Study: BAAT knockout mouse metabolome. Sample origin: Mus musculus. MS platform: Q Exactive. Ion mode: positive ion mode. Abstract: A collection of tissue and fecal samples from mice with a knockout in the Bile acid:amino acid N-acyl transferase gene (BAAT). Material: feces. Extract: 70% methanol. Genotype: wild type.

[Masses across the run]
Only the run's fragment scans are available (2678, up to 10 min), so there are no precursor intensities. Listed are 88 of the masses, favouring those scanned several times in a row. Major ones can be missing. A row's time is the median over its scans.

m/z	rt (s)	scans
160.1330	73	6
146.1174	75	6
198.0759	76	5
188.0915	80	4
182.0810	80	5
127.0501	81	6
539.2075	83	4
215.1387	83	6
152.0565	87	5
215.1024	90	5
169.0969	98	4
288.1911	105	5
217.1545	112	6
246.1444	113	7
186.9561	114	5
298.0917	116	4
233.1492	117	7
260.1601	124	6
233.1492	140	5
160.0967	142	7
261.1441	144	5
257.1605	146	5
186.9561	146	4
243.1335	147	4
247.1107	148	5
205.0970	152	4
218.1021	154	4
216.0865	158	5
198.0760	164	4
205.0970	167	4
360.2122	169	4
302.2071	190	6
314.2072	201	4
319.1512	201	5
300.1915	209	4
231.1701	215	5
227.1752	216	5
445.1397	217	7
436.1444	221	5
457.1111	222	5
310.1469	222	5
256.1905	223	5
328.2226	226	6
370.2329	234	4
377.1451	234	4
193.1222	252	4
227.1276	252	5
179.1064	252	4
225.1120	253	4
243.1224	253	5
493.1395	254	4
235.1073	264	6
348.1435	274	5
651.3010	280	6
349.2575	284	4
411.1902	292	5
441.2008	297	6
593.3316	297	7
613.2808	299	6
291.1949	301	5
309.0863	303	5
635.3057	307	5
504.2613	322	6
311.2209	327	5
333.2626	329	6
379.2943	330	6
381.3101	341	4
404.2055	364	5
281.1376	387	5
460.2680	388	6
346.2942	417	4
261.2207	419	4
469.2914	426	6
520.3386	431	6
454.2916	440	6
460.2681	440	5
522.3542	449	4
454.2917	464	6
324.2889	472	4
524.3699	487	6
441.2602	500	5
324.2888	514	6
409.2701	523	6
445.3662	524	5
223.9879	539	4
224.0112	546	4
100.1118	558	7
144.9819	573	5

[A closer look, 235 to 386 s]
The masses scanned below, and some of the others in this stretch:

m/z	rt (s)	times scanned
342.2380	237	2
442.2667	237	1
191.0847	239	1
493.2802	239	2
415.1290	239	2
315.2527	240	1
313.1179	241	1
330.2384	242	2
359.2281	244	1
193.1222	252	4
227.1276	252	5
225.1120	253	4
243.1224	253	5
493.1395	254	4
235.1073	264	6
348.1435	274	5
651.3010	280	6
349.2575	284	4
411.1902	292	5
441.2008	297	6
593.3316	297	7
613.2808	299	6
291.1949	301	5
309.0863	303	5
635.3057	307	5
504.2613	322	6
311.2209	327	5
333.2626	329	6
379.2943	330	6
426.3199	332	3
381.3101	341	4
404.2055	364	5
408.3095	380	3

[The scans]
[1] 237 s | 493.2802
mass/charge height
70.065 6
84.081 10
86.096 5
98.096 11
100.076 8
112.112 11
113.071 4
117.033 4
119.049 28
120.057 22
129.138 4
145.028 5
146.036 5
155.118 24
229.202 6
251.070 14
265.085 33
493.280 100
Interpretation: Likely formula C28H36N4O4 ([M+H]+, ion C28H37N4O4+). (p = 0.77).
Peak formulas, by exact mass: 70.065: C4H8N+; 84.081: C5H10N+; 86.096: C5H12N+; 98.096: C6H12N+; 100.076: C5H10NO+; 112.112: C7H14N+; 113.071: C5H9N2O+; 117.033: C8H5O+; 119.049: C8H7O+; 120.057: C8H8O+•; 129.138: C7H17N2+; 145.028: C9H5O2+; 146.036: C9H6O2+•; 155.118: C8H15N2O+; 229.202: C11H25N4O+; 251.070: C16H11O3+; 265.085: C17H13O3+; 493.280: C28H37N4O4+ precursor
Possible structures for C28H36N4O4 [M+H]+ (probability): O=C1C2c3cc(ccc3OC2c2ccc(O)cc2)C2CC(O)=NCCCN1CCCCNCCCN2 0.24; O=C1CC2NCCCNCCCCN(CCCN1)C(=O)C=Cc1ccc(O)c(c1)Oc1ccc2cc1 0.20; O=C1CC2NCCCNCCCCN(CCCN1)C(=O)C1c3c(cccc32)OC1c1ccc(O)cc1 0.06; O=C1CC2NCCCCNCCCN(CCCN1)C(=O)C1c3cc2ccc3OC1c1ccc(O)cc1 0.03; other 0.47

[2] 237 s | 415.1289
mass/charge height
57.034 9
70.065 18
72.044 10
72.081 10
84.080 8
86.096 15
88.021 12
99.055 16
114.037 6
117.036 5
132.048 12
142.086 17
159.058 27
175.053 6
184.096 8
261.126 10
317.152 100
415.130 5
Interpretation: Likely CCC(=O)SCCNC(=O)CCNC(=O)C(O)C(C)(C)COP(=O)(O)O (C14H27N2O8PS, [M+H]+). (p = 0.77).
Peak formulas, by exact mass: 57.034: C3H5O+; 70.065: C4H8N+; 72.044: C3H6NO+; 72.081: C4H10N+; 84.080: C5H10N+; 86.096: C5H12N+; 88.021: C3H6NS+; 99.055: C4H7N2O+; 114.037: C5H8NS+; 117.036: C5H9OS+ (piece *CCSC(=O)CC); 132.048: C5H10NOS+ (piece *NCCSC(=O)CC); 142.086: C7H12NO2+; 159.058: C6H11N2OS+; 184.096: C9H14NO3+; 261.126: C11H21N2O3S+; 317.152: C14H25N2O4S+ (piece *CC(C)(C)C(O)C(=O)NCCC(=O)NCCSC(=O)CC); 415.130: C14H28N2O8PS+ precursor
Possible structures for C14H27N2O8PS [M+H]+ (probability): CCC(=O)SCCNC(=O)CCNC(=O)C(O)C(C)(C)COP(=O)(O)O 0.77; other 0.23

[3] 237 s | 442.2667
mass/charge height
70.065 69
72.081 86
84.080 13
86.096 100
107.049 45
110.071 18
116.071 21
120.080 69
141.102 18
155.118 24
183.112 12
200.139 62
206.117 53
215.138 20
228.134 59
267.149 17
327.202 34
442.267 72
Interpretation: Tentative composition C20H36N5O6+. Another ion of the same compound would help confirm this. (p = 0.56).
Peak formulas, by exact mass: 70.065: C4H8N+; 72.081: C4H10N+; 84.080: C5H10N+; 86.096: C5H12N+; 107.049: C7H7O+; 110.071: C5H8N3+; 116.071: C5H10NO2+; 120.080: C8H10N+; 141.102: C7H13N2O+; 155.118: C8H15N2O+; 183.112: C9H15N2O2+; 200.139: C9H18N3O2+; 206.117: C12H16NO2+; 215.138: C10H19N2O3+; 228.134: C10H18N3O3+; 267.149: C17H19N2O+; 327.202: C15H27N4O4+; 442.267: C20H36N5O6+ precursor

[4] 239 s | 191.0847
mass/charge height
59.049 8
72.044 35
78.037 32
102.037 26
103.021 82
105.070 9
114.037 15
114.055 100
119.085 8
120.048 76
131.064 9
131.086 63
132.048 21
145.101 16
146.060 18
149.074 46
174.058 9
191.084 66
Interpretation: Likely formula C7H14N2O2S ([M+H]+, ion C7H15N2O2S+). (p = 0.87).
Peak formulas, by exact mass: 59.049: C3H7O+; 72.044: C3H6NO+; 78.037: C2H8NS+; 102.037: C4H8NS+ loss of C3H7NO2; 103.021: C4H7OS+ loss of C3H8N2O; 114.037: C5H8NS+ loss of C2H7NO2; 114.055: C5H8NO2+ loss of C2H7NS; 120.048: C4H10NOS+ loss of C3H5NO; 131.064: C5H11N2S+ loss of C2H4O2; 132.048: C5H10NOS+ loss of C2H5NO; 149.074: C5H13N2OS+ loss of C2H2O; 174.058: C7H12NO2S+ loss of NH3; 191.084: C7H15N2O2S+ precursor
Possible structures for C7H14N2O2S [M+H]+ (probability): S-[2-(3-aminopropanoylamino)ethyl] ethanethioate, CC(=O)SCCNC(=O)CCN 0.38; CC(=O)NCCC(=O)SCCN (in silico) 0.04; other 0.58

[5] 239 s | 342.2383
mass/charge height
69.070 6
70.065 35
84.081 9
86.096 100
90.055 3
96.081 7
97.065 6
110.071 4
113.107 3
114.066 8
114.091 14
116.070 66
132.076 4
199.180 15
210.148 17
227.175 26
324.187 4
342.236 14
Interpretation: Tentatively Ile-Ile-Pro, CCC(C)C(N)C(=O)NC(C(=O)N1CCCC1C(=O)O)C(C)CC or a related isomer (C17H31N3O4, [M+H]+). (p = 0.52).
Peak formulas, by exact mass: 69.070: C5H9+; 70.065: C4H8N+; 84.081: C5H10N+; 86.096: C5H12N+; 96.081: C6H10N+; 97.065: C6H9O+; 110.071: C5H8N3+; 114.066: C4H8N3O+; 114.091: C6H12NO+; 116.070: C5H10NO2+; 132.076: C4H10N3O2+; 199.180: C11H23N2O+; 210.148: C12H20NO2+; 227.175: C12H23N2O2+; 342.236: C17H32N3O4+ precursor
Possible structures for C17H31N3O4 [M+H]+ (probability): Ile-Ile-Pro, CCC(C)C(N)C(=O)NC(C(=O)N1CCCC1C(=O)O)C(C)CC 0.25; Ile-Leu-Pro, CCC(C)C(N)C(=O)NC(CC(C)C)C(=O)N1CCCC1C(=O)O 0.08; Leu-Ile-Pro, CCC(C)C(NC(=O)C(N)CC(C)C)C(=O)N1CCCC1C(=O)O 0.05; Leu-Leu-Pro, CC(C)CC(N)C(=O)NC(CC(C)C)C(=O)N1CCCC1C(=O)O 0.05; other 0.57

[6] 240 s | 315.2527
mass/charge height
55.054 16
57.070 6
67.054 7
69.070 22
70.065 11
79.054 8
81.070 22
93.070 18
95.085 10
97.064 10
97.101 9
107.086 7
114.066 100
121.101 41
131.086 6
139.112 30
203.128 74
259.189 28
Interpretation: Precursor loses C4H8 to 259.189. Fragments with one fitting formula: 139.112 C9H15O+, 114.066 C4H8N3O+, 107.086 C8H11+, 97.101 C7H13+, 97.064 C6H9O+, 95.085 C7H11+, 93.070 C7H9+, 81.070 C6H9+, 79.054 C6H7+, 70.065 C4H8N+, 69.070 C5H9+, 67.054 C5H7+, 57.070 C4H9+, 55.054 C4H7+.

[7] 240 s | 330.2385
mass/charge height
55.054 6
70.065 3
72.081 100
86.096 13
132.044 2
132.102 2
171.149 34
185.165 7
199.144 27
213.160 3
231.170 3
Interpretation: Likely formula C16H31N3O4 ([M+H]+, ion C16H32N3O4+). (p = 0.99).
Peak formulas, by exact mass: 55.054: C4H7+; 72.081: C4H10N+; 86.096: C5H12N+; 171.149: C9H19N2O+; 185.165: C10H21N2O+; 199.144: C10H19N2O2+
Possible structures for C16H31N3O4 [M+H]+ (probability): Val-Val-Leu, CC(C)CC(NC(=O)C(NC(=O)C(N)C(C)C)C(C)C)C(=O)O 0.29; Val-Val-Ile, CCC(C)C(NC(=O)C(NC(=O)C(N)C(C)C)C(C)C)C(=O)O 0.18; other 0.53

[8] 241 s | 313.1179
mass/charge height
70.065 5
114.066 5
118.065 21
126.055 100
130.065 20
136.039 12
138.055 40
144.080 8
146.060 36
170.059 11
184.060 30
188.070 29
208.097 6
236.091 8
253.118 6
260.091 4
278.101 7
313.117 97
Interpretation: [M+H]+ of C17H16N2O4; best candidate, uncertain: Calipyridone C, Cc1cc(O)cc(=O)n1C(Cc1c[nH]c2ccccc12)C(=O)O. (p = 0.52).
Peak formulas, by exact mass: 70.065: C4H8N+; 118.065: C8H8N+; 126.055: C6H8NO2+; 130.065: C9H8N+; 136.039: C7H6NO2+; 138.055: C7H8NO2+; 144.080: C10H10N+; 146.060: C9H8NO+; 170.059: C11H8NO+; 184.060: C8H10NO4+; 188.070: C11H10NO2+; 208.097: C11H14NO3+; 236.091: C12H14NO4+ loss of C5H3N; 260.091: C14H14NO4+ loss of C3H3N; 313.117: C17H17N2O4+ precursor
Possible structures for C17H16N2O4 [M+H]+ (probability): Calipyridone C, Cc1cc(O)cc(=O)n1C(Cc1c[nH]c2ccccc12)C(=O)O 0.52; other 0.48

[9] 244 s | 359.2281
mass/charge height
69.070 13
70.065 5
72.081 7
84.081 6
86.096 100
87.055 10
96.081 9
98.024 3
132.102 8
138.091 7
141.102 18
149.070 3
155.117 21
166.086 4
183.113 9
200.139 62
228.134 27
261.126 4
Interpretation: Likely formula C16H30N4O5 ([M+H]+, ion C16H31N4O5+). (p = 0.99). Likely class: Polypeptides.
Peak formulas, by exact mass: 69.070: C5H9+; 70.065: C4H8N+; 72.081: C4H10N+; 84.081: C5H10N+; 86.096: C5H12N+; 87.055: C3H7N2O+; 96.081: C6H10N+; 132.102: C6H14NO2+; 138.091: C8H12NO+; 141.102: C7H13N2O+; 155.117: C8H15N2O+; 183.113: C9H15N2O2+; 200.139: C9H18N3O2+; 228.134: C10H18N3O3+
Possible structures for C16H30N4O5 [M+H]+ (probability): Asn-Ile-Ile, CCC(C)C(NC(=O)C(NC(=O)C(N)CC(N)=O)C(C)CC)C(=O)O 0.10; Asn-Ile-Leu, CCC(C)C(NC(=O)C(N)CC(N)=O)C(=O)NC(CC(C)C)C(=O)O 0.04; Asn-Leu-Ile, CCC(C)C(NC(=O)C(CC(C)C)NC(=O)C(N)CC(N)=O)C(=O)O 0.04; other 0.82

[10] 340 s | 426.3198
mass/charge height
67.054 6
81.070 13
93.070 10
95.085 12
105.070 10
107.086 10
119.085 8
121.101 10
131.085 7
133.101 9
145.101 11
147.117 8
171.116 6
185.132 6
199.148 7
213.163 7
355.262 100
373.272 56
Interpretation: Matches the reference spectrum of cholic acid. Formula C24H40O5, ion [M+NH4]+, structure CC(CCC(=O)O)C1CCC2C3C(O)CC4CC(O)CCC4(C)C3CC(O)C12C. No standard was run, so an isomer is possible. Belongs to Lipids and lipid-like molecules > Steroids and steroid derivatives.
Peak formulas, by exact mass: 67.054: C5H7+; 81.070: C6H9+; 93.070: C7H9+; 95.085: C7H11+; 105.070: C8H9+; 107.086: C8H11+; 119.085: C9H11+; 121.101: C9H13+; 131.085: C10H11+; 133.101: C10H13+; 145.101: C11H13+; 147.117: C11H15+; 171.116: C13H15+; 185.132: C14H17+; 199.148: C15H19+; 213.163: C16H21+; 355.262: C24H35O2+; 373.272: C24H37O3+ loss of 2 H2O + NH3

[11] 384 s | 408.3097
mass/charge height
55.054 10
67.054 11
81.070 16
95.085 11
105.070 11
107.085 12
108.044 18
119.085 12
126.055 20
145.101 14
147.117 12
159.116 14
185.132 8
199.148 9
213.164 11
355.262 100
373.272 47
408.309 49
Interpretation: Composition C24H42NO4+; not identified further. (p = 1.00). Likely class: Steroids and steroid derivatives.
Peak formulas, by exact mass: 55.054: C4H7+; 67.054: C5H7+; 81.070: C6H9+; 95.085: C7H11+; 105.070: C8H9+; 107.085: C8H11+; 119.085: C9H11+; 145.101: C11H13+; 147.117: C11H15+; 159.116: C12H15+; 185.132: C14H17+; 199.148: C15H19+; 213.164: C16H21+; 355.262: C24H35O2+ loss of 2 H2O + NH3; 373.272: C24H37O3+ loss of H2O + NH3; 408.309: C24H42NO4+ precursor

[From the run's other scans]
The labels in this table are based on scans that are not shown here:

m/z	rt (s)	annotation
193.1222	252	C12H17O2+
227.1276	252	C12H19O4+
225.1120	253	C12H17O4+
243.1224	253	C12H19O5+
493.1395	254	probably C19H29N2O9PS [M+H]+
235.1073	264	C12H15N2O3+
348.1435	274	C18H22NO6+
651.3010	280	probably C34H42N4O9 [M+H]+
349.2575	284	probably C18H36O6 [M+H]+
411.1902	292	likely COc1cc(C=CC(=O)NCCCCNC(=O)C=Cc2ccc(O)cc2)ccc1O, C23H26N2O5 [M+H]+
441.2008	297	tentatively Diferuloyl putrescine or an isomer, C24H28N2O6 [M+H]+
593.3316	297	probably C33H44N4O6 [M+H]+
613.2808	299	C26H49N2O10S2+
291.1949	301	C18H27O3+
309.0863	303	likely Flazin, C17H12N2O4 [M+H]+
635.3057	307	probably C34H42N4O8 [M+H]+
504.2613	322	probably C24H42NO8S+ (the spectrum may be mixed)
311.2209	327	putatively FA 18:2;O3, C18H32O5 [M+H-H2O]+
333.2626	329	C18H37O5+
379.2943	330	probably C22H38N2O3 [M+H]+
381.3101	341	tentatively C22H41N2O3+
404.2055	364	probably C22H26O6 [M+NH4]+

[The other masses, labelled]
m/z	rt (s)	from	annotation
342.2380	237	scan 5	tentatively Ile-Ile-Pro or an isomer, C17H31N3O4 [M+H]+
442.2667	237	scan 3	tentatively C20H36N5O6+
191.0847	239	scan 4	probably C7H14N2O2S [M+H]+
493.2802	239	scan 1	probably C28H36N4O4 [M+H]+
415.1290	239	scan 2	likely CCC(=O)SCCNC(=O)CCNC(=O)C(O)C(C)(C)COP(=O)(O)O, C14H27N2O8PS [M+H]+
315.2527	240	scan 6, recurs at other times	unlabelled (perhaps background, or a peak's tail)
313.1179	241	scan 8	tentatively Calipyridone C, C17H16N2O4 [M+H]+
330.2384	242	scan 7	probably C16H31N3O4 [M+H]+
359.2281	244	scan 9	probably C16H30N4O5 [M+H]+
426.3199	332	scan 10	putatively cholic acid, C24H40O5 [M+NH4]+
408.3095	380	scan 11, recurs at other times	C24H42NO4+ (perhaps background, or a peak's tail)